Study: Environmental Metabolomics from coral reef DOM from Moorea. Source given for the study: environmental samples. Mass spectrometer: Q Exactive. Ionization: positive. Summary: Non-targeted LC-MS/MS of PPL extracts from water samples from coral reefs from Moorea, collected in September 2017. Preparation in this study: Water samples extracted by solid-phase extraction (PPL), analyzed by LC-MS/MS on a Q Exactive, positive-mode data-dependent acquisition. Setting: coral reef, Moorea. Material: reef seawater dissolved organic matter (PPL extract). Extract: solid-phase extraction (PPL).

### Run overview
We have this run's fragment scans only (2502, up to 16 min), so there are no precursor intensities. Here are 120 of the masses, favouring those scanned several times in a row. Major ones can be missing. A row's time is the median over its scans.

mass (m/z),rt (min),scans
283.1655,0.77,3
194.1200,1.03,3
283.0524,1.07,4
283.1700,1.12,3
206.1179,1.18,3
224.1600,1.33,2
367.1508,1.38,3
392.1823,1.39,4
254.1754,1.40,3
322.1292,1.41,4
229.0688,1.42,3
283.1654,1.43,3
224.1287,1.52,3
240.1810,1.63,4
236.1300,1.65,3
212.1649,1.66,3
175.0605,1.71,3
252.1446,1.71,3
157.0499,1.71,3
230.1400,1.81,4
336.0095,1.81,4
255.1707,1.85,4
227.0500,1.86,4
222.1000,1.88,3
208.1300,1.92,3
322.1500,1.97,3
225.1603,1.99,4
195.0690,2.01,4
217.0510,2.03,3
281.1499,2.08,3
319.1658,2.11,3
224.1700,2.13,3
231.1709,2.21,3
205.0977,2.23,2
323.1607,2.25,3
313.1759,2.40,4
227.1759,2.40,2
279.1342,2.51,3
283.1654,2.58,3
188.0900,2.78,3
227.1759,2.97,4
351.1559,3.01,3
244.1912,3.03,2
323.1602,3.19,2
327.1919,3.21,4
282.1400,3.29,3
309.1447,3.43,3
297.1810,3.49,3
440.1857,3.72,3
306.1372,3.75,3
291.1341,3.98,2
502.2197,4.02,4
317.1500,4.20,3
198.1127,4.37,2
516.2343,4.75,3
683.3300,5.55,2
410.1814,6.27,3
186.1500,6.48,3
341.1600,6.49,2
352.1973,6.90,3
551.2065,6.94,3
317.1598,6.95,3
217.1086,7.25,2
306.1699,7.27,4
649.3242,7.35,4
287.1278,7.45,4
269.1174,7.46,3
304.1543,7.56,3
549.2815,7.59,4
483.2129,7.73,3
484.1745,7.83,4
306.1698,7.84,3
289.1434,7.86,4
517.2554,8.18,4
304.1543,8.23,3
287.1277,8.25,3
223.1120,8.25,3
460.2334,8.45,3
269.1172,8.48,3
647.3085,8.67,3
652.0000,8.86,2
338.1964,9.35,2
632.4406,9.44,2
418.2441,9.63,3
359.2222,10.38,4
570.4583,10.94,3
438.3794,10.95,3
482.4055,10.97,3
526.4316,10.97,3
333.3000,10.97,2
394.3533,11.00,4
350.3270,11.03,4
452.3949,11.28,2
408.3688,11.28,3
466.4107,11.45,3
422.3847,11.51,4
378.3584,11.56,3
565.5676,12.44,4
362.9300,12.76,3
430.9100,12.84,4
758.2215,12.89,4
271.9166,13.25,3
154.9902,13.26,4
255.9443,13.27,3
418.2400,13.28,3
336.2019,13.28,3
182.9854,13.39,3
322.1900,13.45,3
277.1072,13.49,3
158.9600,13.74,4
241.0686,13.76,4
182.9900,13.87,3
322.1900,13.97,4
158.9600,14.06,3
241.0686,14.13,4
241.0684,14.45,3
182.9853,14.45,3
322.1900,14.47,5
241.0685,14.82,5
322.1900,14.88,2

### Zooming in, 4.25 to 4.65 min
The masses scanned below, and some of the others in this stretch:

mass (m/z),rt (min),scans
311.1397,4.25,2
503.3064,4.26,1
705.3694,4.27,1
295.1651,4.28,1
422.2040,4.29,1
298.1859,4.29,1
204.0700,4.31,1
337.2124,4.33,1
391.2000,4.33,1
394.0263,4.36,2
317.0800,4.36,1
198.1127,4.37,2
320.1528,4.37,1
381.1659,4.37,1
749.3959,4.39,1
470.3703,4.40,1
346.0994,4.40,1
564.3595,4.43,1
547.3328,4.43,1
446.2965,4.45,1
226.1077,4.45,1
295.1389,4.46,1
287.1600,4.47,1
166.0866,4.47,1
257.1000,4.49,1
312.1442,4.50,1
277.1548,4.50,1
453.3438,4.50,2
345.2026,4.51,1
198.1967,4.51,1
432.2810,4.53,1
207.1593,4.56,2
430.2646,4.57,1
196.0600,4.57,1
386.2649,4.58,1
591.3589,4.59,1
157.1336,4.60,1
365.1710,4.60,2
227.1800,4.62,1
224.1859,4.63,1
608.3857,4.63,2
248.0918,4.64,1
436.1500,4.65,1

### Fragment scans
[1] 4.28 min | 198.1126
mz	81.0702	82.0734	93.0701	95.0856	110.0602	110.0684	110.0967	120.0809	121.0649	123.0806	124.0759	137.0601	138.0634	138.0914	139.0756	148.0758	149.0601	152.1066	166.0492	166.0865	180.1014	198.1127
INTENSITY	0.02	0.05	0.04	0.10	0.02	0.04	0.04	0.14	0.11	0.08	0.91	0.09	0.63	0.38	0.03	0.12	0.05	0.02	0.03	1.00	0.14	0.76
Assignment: The ion is C10H16NO3+. Estimated probability 1.00.
Annotated peaks: 93.0701: C7H9+ loss of C3H7NO3 | 95.0856: C7H11+ loss of C3H5NO3 | 120.0809: C8H10N+ loss of C2H6O3 | 121.0649: C8H9O+ loss of C2H7NO2 | 123.0806: C8H11O+ loss of C2H5NO2 | 124.0759: C7H10NO+ loss of C3H6O2 | 137.0601: C8H9O2+ loss of C2H7NO | 138.0914: C8H12NO+ loss of C2H4O2 | 148.0758: C9H10NO+ | 149.0601: C9H9O2+ | 166.0865: C9H12NO2+ loss of CH4O | 180.1014: C10H14NO2+ loss of H2O | 198.1127: C10H16NO3+ precursor

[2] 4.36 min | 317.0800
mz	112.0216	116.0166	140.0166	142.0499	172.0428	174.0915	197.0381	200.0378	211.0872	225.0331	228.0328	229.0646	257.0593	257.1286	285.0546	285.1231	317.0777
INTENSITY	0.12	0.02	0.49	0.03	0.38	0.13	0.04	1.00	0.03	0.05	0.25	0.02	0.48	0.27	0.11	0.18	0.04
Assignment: Ion C12H17N2O6S+, likely [M+H]+ of C12H16N2O6S; structure open. Estimated probability 0.97. Class: Carboxylic acids and derivatives.
Chance of each structure for C12H16N2O6S [M+H]+: COC(=O)CNC(=O)C1CSC2(C(=O)OC)CCC(=O)N12 (in silico) 11% | none of these 89%
Annotated peaks: 112.0216: C5H6NS+ | 140.0166: C6H6NOS+ loss of C6H11NO5 | 172.0428: C7H10NO2S+ loss of C5H7NO4 | 174.0915: C11H12NO+ loss of CH5NO5S | 197.0381: C8H9N2O2S+ loss of C4H8O4 | 200.0378: C8H10NO3S+ loss of C4H7NO3 | 225.0331: C9H9N2O3S+ loss of C3H8O3 | 228.0328: C9H10NO4S+ loss of C3H7NO2 | 257.0593: C10H13N2O4S+ loss of C2H4O2 | 285.0546: C11H13N2O5S+ loss of CH4O | 317.0777: C12H17N2O6S+ precursor

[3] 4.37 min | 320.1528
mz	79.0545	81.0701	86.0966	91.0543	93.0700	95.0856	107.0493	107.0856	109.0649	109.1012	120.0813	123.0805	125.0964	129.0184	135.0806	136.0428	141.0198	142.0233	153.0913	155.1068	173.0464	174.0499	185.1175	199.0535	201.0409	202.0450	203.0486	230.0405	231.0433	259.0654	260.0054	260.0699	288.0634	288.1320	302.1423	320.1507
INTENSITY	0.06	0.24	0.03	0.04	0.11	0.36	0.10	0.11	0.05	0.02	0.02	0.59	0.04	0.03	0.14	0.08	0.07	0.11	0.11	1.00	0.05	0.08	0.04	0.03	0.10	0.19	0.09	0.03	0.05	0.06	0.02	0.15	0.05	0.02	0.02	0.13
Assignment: Best ion formula, uncertain: C14H26NO5S+. Estimated probability 0.54.
Annotated peaks: 79.0545: C6H7+ | 81.0701: C6H9+ | 91.0543: C7H7+ | 93.0700: C7H9+ | 95.0856: C7H11+ | 107.0493: C7H7O+ | 107.0856: C8H11+ | 109.0649: C7H9O+ | 123.0805: C8H11O+ loss of C6H15NO4S | 135.0806: C9H11O+ | 136.0428: C4H10NO2S+ loss of C10H16O3 | 153.0913: C9H13O2+ loss of C5H13NO3S | 155.1068: C9H15O2+ loss of C5H11NO3S | 185.1175: C10H17O3+ loss of C4H9NO2S | 202.0450: C12H10OS+• | 320.1507: C14H26NO5S+ precursor

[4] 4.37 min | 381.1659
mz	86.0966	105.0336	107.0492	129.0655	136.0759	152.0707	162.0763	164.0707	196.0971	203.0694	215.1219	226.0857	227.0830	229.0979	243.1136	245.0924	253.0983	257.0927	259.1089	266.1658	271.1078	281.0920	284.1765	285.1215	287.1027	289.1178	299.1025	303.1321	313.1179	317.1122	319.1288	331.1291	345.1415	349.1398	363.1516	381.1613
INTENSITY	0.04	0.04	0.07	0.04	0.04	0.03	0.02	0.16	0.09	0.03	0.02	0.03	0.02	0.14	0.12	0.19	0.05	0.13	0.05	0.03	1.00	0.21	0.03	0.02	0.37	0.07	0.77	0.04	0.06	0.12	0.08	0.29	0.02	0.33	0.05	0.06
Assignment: Ion C18H25N2O7+, likely [M+H]+ of C18H24N2O7; structure open. Estimated probability 0.94.
Annotated peaks: 105.0336: C7H5O+ | 107.0492: C7H7O+ | 164.0707: C9H10NO2+ | 196.0971: C10H14NO3+ loss of C8H11NO4 | 229.0979: C13H13N2O2+ loss of C5H12O5 | 243.1136: C14H15N2O2+ loss of C4H10O5 | 245.0924: C13H13N2O3+ loss of C5H12O4 | 253.0983: C15H13N2O2+ | 259.1089: C14H15N2O3+ loss of C4H10O4 | 271.1078: C15H15N2O3+ | 281.0920: C16H13N2O3+ | 287.1027: C15H15N2O4+ | 289.1178: C15H17N2O4+ loss of C3H8O3 | 299.1025: C16H15N2O4+ | 313.1179: C17H17N2O4+ | 319.1288: C16H19N2O5+ loss of C2H6O2 | 331.1291: C17H19N2O5+ | 349.1398: C17H21N2O6+ loss of CH4O

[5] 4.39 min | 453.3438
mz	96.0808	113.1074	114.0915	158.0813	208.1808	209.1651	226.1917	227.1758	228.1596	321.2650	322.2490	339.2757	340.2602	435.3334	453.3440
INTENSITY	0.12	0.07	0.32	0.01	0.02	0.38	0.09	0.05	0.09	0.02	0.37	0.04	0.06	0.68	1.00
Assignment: The ion is C24H45N4O4+. Estimated probability 0.99. Class: Lactams.
Annotated peaks: 96.0808: C6H10N+ | 113.1074: C6H13N2+ | 114.0915: C6H12NO+ | 209.1651: C12H21N2O+ | 226.1917: C12H24N3O+ | 227.1758: C12H23N2O2+ | 228.1596: C12H22NO3+ | 322.2490: C18H32N3O2+ loss of C6H13NO2 | 339.2757: C18H35N4O2+ loss of C6H10O2 | 340.2602: C18H34N3O3+ loss of C6H11NO | 435.3334: C24H43N4O3+ loss of H2O | 453.3440: C24H45N4O4+ precursor

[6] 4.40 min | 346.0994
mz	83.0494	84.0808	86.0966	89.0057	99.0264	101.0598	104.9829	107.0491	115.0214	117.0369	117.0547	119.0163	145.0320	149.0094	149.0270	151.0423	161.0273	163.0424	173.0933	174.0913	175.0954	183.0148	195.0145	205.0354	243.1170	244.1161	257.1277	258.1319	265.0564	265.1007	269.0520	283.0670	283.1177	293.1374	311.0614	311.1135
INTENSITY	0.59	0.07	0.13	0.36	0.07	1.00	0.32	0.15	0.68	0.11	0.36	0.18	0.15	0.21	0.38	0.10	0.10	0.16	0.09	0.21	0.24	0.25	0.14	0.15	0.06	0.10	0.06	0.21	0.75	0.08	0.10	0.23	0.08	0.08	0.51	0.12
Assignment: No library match. Candidate ion formulas, none certain: C11H24NO7S2+, score 0.87. If C11H24NO7S2+: fragment formulas: 311.0614 C11H19O6S2+, 283.0670 C10H19O5S2+, 269.0520 C9H17O5S2+, 265.0564 C10H17O4S2+, 205.0354 C8H13O2S2+, 195.0145 C6H11O3S2+, 183.0148 C5H11O3S2+, 174.0913 C11H12NO+, 163.0424 C6H11O3S+, 161.0273 C6H9O3S+, 151.0423 C5H11O3S+, 149.0270 C5H9O3S+, 149.0094 C5H9OS2+, 145.0320 C6H9O2S+, 119.0163 C4H7O2S+, 117.0547 C5H9O3+, 117.0369 C5H9OS+, 115.0214 C5H7OS+, 107.0491 C7H7O+, 101.0598 C5H9O2+, 99.0264 C5H7S+, 89.0057 C3H5OS+, 83.0494 C5H7O+. Losses from the precursor: H2O + NH3 to 311.0614.

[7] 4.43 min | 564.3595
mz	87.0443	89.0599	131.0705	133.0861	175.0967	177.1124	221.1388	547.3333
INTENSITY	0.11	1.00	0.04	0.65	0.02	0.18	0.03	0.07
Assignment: Putatively dodecaethylene glycol (C24H50O13, [M+NH4]+): OCCOCCOCCOCCOCCOCCOCCOCCOCCOCCOCCOCCO. Compound class: Organooxygen compounds.
Annotated peaks: 87.0443: C4H7O2+ | 89.0599: C4H9O2+ (piece *CCOCCO) | 131.0705: C6H11O3+ | 133.0861: C6H13O3+ (piece *CCOCCOCCO) | 175.0967: C8H15O4+ | 177.1124: C8H17O4+ (piece *CCOCCOCCOCCO) | 221.1388: C10H21O5+ (piece *CCOCCOCCOCCOCCO) | 547.3333: C24H51O13+ loss of NH3

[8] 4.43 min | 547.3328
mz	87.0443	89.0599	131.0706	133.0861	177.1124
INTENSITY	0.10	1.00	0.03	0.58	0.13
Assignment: Appears at about the same time as scan 7, and together they fit one molecule, C24H50O13, as [M+NH4]+ there and [M+H]+ here. Likely dodecaethylene glycol, OCCOCCOCCOCCOCCOCCOCCOCCOCCOCCOCCOCCO (C24H50O13, [M+H]+). Estimated probability 0.84. Class: Organooxygen compounds.
Chance of each structure for C24H50O13 [M+H]+: dodecaethylene glycol, OCCOCCOCCOCCOCCOCCOCCOCCOCCOCCOCCOCCO 84% | none of these 16%
Annotated peaks: 87.0443: C4H7O2+ | 89.0599: C4H9O2+ (piece *CCOCCO) | 133.0861: C6H13O3+ (piece *CCOCCOCCO) | 177.1124: C8H17O4+ (piece *CCOCCOCCOCCO)

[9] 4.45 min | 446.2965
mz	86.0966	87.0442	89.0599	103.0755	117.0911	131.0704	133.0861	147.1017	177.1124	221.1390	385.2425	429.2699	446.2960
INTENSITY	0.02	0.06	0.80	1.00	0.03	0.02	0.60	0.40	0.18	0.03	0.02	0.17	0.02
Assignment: Ion C19H44NO10+, likely [M+NH4]+ of C19H40O10; structure open. Estimated probability 0.98. Class: Organooxygen compounds.
Chance of each structure for C19H40O10 [M+NH4]+: nonaethylene glycol monomethyl ether, COCCOCCOCCOCCOCCOCCOCCOCCOCCO 50% | none of these 50%
Annotated peaks: 87.0442: C4H7O2+ | 89.0599: C4H9O2+ | 103.0755: C5H11O2+ | 133.0861: C6H13O3+ | 147.1017: C7H15O3+ | 177.1124: C8H17O4+ | 429.2699: C19H41O10+ loss of NH3 | 446.2960: C19H44NO10+ precursor

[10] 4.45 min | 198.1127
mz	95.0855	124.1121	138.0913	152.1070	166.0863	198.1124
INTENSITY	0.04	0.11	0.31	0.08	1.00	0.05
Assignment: The ion is C10H16NO3+. Estimated probability 1.00.
Annotated peaks: 124.1121: C8H14N+ loss of C2H2O3 | 138.0913: C8H12NO+ loss of C2H4O2 | 152.1070: C9H14NO+ loss of CH2O2 | 166.0863: C9H12NO2+ loss of CH4O | 198.1124: C10H16NO3+ precursor

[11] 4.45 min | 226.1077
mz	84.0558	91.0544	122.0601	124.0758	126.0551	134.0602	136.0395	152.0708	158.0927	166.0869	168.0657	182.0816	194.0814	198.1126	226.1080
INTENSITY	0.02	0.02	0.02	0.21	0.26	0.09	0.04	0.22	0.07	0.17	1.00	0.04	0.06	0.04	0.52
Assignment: The ion is C11H16NO4+. Estimated probability 0.99.
Annotated peaks: 124.0758: C7H10NO+ loss of C4H6O3 | 126.0551: C6H8NO2+ loss of C5H8O2 | 134.0602: C8H8NO+ loss of C3H8O3 | 152.0708: C8H10NO2+ loss of C3H6O2 | 166.0869: C9H12NO2+ loss of C2H4O2 | 168.0657: C8H10NO3+ loss of C3H6O | 182.0816: C9H12NO3+ loss of C2H4O | 194.0814: C10H12NO3+ loss of CH4O | 198.1126: C10H16NO3+ loss of CO | 226.1080: C11H16NO4+ precursor

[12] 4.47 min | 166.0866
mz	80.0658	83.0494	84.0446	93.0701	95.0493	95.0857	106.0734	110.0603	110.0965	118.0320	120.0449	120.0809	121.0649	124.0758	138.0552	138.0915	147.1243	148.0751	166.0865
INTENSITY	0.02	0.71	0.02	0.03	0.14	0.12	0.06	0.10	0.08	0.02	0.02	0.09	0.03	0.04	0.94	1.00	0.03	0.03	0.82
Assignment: The ion is C9H12NO2+. Estimated probability 0.98.
Annotated peaks: 83.0494: C5H7O+ loss of C4H5NO | 95.0493: C6H7O+ loss of C3H5NO | 95.0857: C7H11+ loss of C2HNO2 | 110.0603: C6H8NO+ loss of C3H4O | 110.0965: C7H12N+ loss of C2O2 | 120.0809: C8H10N+ loss of CH2O2 | 138.0552: C7H8NO2+ loss of C2H4 | 138.0915: C8H12NO+ loss of CO | 166.0865: C9H12NO2+ precursor

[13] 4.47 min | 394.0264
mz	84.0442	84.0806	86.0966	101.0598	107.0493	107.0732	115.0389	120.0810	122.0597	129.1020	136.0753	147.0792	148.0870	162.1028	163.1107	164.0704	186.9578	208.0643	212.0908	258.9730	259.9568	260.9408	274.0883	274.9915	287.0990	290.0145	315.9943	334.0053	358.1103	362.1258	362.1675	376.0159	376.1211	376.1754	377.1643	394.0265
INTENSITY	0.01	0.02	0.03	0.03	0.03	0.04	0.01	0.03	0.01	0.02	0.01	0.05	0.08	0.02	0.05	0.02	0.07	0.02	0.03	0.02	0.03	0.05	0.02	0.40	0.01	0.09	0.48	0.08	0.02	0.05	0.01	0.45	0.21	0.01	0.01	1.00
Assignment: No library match. Candidate ion formulas, none certain: C16H13ClN3O5S+, score 0.71. If right, neutral C16H12ClN3O5S, [M+H]+. If C16H13ClN3O5S+: peaks explained: 376.0159 C16H11ClN3O4S+, 334.0053 C14H9ClN3O3S+, 315.9943 C14H7ClN3O2S+, 290.0145 C13H9ClN3OS+, 186.9578 C2H4ClN2O4S+, 148.0870 C8H10N3+, 120.0810 C8H10N+, 107.0493 C7H7O+. Losses from the precursor: H2O to 376.0159, C2H4O2 to 334.0053.

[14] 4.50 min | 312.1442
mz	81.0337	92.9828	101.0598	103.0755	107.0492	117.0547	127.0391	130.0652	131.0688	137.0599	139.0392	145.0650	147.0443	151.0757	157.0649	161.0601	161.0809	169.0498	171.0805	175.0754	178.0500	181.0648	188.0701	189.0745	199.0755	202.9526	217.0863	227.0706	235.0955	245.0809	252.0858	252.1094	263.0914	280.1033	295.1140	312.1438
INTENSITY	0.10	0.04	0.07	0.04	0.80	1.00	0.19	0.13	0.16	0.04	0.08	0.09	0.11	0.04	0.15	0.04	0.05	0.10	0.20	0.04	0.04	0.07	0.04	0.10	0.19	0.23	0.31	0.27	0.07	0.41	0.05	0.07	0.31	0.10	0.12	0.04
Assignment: The ion is C15H22NO6+. Estimated probability 0.99.
Annotated peaks: 81.0337: C5H5O+ | 101.0598: C5H9O2+ | 103.0755: C5H11O2+ | 107.0492: C7H7O+ | 117.0547: C5H9O3+ loss of C10H13NO3 | 127.0391: C6H7O3+ loss of C9H15NO3 | 137.0599: C8H9O2+ loss of C7H13NO4 | 139.0392: C7H7O3+ loss of C8H15NO3 | 145.0650: C10H9O+ loss of C5H13NO5 | 147.0443: C9H7O2+ loss of C6H15NO4 | 151.0757: C9H11O2+ loss of C6H11NO4 | 157.0649: C11H9O+ | 161.0601: C10H9O2+ loss of C5H13NO4 | 161.0809: C7H13O4+ loss of C8H9NO2 | 169.0498: C8H9O4+ loss of C7H13NO2 | 171.0805: C12H11O+ | 175.0754: C11H11O2+ loss of C4H11NO4 | 178.0500: C9H8NO3+ loss of C6H14O3 | 181.0648: C13H9O+ | 199.0755: C13H11O2+ | 217.0863: C13H13O3+ | 227.0706: C14H11O3+ | 245.0809: C14H13O4+ | 263.0914: C14H15O5+ | 312.1438: C15H22NO6+ precursor

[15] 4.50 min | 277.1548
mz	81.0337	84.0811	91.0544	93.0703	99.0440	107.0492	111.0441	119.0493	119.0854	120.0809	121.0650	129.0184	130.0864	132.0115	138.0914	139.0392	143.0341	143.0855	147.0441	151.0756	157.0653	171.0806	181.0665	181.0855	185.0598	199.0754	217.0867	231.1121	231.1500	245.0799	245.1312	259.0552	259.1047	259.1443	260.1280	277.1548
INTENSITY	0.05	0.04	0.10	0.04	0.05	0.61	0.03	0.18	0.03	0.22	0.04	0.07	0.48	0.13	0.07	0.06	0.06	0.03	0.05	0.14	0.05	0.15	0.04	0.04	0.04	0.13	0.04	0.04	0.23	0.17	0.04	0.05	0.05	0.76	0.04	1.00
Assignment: The ion is C15H21N2O3+. Estimated probability 1.00.
Annotated peaks: 81.0337: C5H5O+ loss of C10H16N2O2 | 84.0811: C5H10N+ loss of C10H11NO3 | 91.0544: C7H7+ loss of C8H14N2O3 | 93.0703: C7H9+ loss of C8H12N2O3 | 99.0440: C5H7O2+ loss of C10H14N2O | 107.0492: C7H7O+ loss of C8H14N2O2 | 111.0441: C6H7O2+ loss of C9H14N2O | 119.0493: C8H7O+ loss of C7H14N2O2 | 119.0854: C9H11+ loss of C6H10N2O3 | 120.0809: C8H10N+ loss of C7H11NO3 | 121.0650: C8H9O+ loss of C7H12N2O2 | 130.0864: C6H12NO2+ loss of C9H9NO | 138.0914: C8H12NO+ loss of C7H9NO2 | 139.0392: C7H7O3+ loss of C8H14N2 | 143.0855: C11H11+ loss of C4H10N2O3 | 147.0441: C9H7O2+ loss of C6H14N2O | 151.0756: C9H11O2+ loss of C6H10N2O | 157.0653: C11H9O+ loss of C4H12N2O2 | 171.0806: C12H11O+ loss of C3H10N2O2 | 181.0855: C10H13O3+ loss of C5H8N2 | 185.0598: C12H9O2+ | 199.0754: C13H11O2+ | 217.0867: C13H13O3+ loss of C2H8N2 | 231.1121: C13H15N2O2+ loss of C2H6O | 231.1500: C14H19N2O+ loss of CH2O2 | 259.1443: C15H19N2O2+ loss of H2O | 260.1280: C15H18NO3+ loss of NH3 | 277.1548: C15H21N2O3+ precursor

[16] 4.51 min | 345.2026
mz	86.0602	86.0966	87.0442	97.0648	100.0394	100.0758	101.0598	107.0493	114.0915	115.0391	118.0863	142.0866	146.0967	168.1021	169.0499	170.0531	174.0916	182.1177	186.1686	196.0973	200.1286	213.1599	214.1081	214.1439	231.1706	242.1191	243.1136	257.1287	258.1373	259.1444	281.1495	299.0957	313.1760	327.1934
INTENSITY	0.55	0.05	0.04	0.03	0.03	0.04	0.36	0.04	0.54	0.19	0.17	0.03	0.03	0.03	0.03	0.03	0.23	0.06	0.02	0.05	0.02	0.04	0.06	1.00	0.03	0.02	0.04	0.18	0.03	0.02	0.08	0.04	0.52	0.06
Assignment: The ion is C16H29N2O6+. Estimated probability 0.99. Class: Carboxylic acids and derivatives.
Annotated peaks: 86.0602: C4H8NO+ | 86.0966: C5H12N+ | 100.0758: C5H10NO+ | 101.0598: C5H9O2+ | 114.0915: C6H12NO+ | 115.0391: C5H7O3+ | 118.0863: C5H12NO2+ | 174.0916: C11H12NO+ | 182.1177: C10H16NO2+ loss of C6H13NO4 | 196.0973: C10H14NO3+ loss of C6H15NO3 | 214.1081: C10H16NO4+ loss of C6H13NO2 | 214.1439: C11H20NO3+ loss of C5H9NO3 | 243.1136: C14H15N2O2+ | 257.1287: C15H17N2O2+ | 281.1495: C14H21N2O4+ | 313.1760: C15H25N2O5+ loss of CH4O

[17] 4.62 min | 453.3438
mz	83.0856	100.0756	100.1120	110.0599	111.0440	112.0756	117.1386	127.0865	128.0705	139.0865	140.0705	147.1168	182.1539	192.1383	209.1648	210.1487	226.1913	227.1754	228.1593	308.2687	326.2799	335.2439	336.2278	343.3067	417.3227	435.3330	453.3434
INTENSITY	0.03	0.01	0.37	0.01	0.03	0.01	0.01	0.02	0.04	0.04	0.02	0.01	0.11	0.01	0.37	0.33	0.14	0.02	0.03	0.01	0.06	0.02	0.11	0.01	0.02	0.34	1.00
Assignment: The ion is C24H45N4O4+. Estimated probability 1.00. Class: Lactams.
Annotated peaks: 83.0856: C6H11+ | 100.1120: C6H14N+ | 111.0440: C6H7O2+ | 127.0865: C6H11N2O+ | 128.0705: C6H10NO2+ | 139.0865: C7H11N2O+ | 140.0705: C7H10NO2+ | 182.1539: C11H20NO+ | 209.1648: C12H21N2O+ | 210.1487: C12H20NO2+ | 226.1913: C12H24N3O+ | 227.1754: C12H23N2O2+ | 228.1593: C12H22NO3+ | 326.2799: C18H36N3O2+ loss of C6H9NO2 | 335.2439: C18H31N4O2+ loss of C6H14O2 | 336.2278: C18H30N3O3+ loss of C6H15NO | 417.3227: C24H41N4O2+ loss of 2 H2O | 435.3330: C24H43N4O3+ loss of H2O | 453.3434: C24H45N4O4+ precursor

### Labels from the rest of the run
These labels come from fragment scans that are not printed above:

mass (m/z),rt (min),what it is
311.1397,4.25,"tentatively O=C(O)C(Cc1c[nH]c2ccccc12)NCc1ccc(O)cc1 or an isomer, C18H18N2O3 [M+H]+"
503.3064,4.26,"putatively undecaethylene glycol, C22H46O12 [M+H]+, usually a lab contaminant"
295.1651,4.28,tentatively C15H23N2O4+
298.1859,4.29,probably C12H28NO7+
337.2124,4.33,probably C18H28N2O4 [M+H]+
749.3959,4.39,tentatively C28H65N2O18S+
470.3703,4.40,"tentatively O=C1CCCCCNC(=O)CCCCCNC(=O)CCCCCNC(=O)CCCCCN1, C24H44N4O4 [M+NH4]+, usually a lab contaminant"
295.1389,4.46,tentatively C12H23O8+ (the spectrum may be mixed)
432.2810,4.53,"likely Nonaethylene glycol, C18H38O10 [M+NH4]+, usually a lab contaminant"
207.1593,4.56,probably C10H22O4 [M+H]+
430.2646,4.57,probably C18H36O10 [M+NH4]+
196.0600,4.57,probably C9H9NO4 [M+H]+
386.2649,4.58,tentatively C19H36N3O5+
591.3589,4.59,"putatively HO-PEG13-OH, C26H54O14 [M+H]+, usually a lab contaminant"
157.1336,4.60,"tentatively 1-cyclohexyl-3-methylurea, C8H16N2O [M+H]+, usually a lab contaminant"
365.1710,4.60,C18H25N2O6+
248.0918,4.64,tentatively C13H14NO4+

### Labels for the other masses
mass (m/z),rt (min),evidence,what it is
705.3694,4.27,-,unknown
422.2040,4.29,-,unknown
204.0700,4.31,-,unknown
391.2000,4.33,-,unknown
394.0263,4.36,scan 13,unknown
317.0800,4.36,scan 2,probably C12H16N2O6S [M+H]+
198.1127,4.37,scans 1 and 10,C10H16NO3+
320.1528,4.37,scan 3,tentatively C14H26NO5S+
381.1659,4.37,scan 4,probably C18H24N2O7 [M+H]+
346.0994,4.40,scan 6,unknown
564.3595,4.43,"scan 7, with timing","probably [M+NH4]+ of the molecule that gives 547.3328 (likely dodecaethylene glycol), usually a lab contaminant"
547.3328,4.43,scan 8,"likely dodecaethylene glycol, C24H50O13 [M+H]+, usually a lab contaminant"
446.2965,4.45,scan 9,"probably C19H40O10 [M+NH4]+, in a PEG-type series, so probably a contaminant"
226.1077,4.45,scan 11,C11H16NO4+
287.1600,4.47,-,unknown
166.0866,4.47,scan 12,C9H12NO2+
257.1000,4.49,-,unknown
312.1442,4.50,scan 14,C15H22NO6+
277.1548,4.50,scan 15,C15H21N2O3+
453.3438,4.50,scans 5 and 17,C24H45N4O4+
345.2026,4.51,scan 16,C16H29N2O6+
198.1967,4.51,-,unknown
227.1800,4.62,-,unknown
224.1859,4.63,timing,probably [M+NH4]+ of the molecule that gives 207.1593 (C10H22O4)
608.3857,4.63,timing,"probably [M+NH4]+ of the molecule that gives 591.3589 (putatively HO-PEG13-OH), usually a lab contaminant"
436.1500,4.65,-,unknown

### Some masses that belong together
- At 4.43 min, 2 masses probably come from one molecule, likely dodecaethylene glycol (C24H50O13), usually a lab contaminant: 547.3328 [M+H]+ and 564.3595 [M+NH4]+.
- At 4.56 min, 2 masses probably come from one molecule, C10H22O4: 207.1593 [M+H]+ and 224.1859 [M+NH4]+.
- At 4.59 min, 2 masses probably come from one molecule, putatively HO-PEG13-OH (C26H54O14), usually a lab contaminant: 591.3589 [M+H]+ and 608.3857 [M+NH4]+.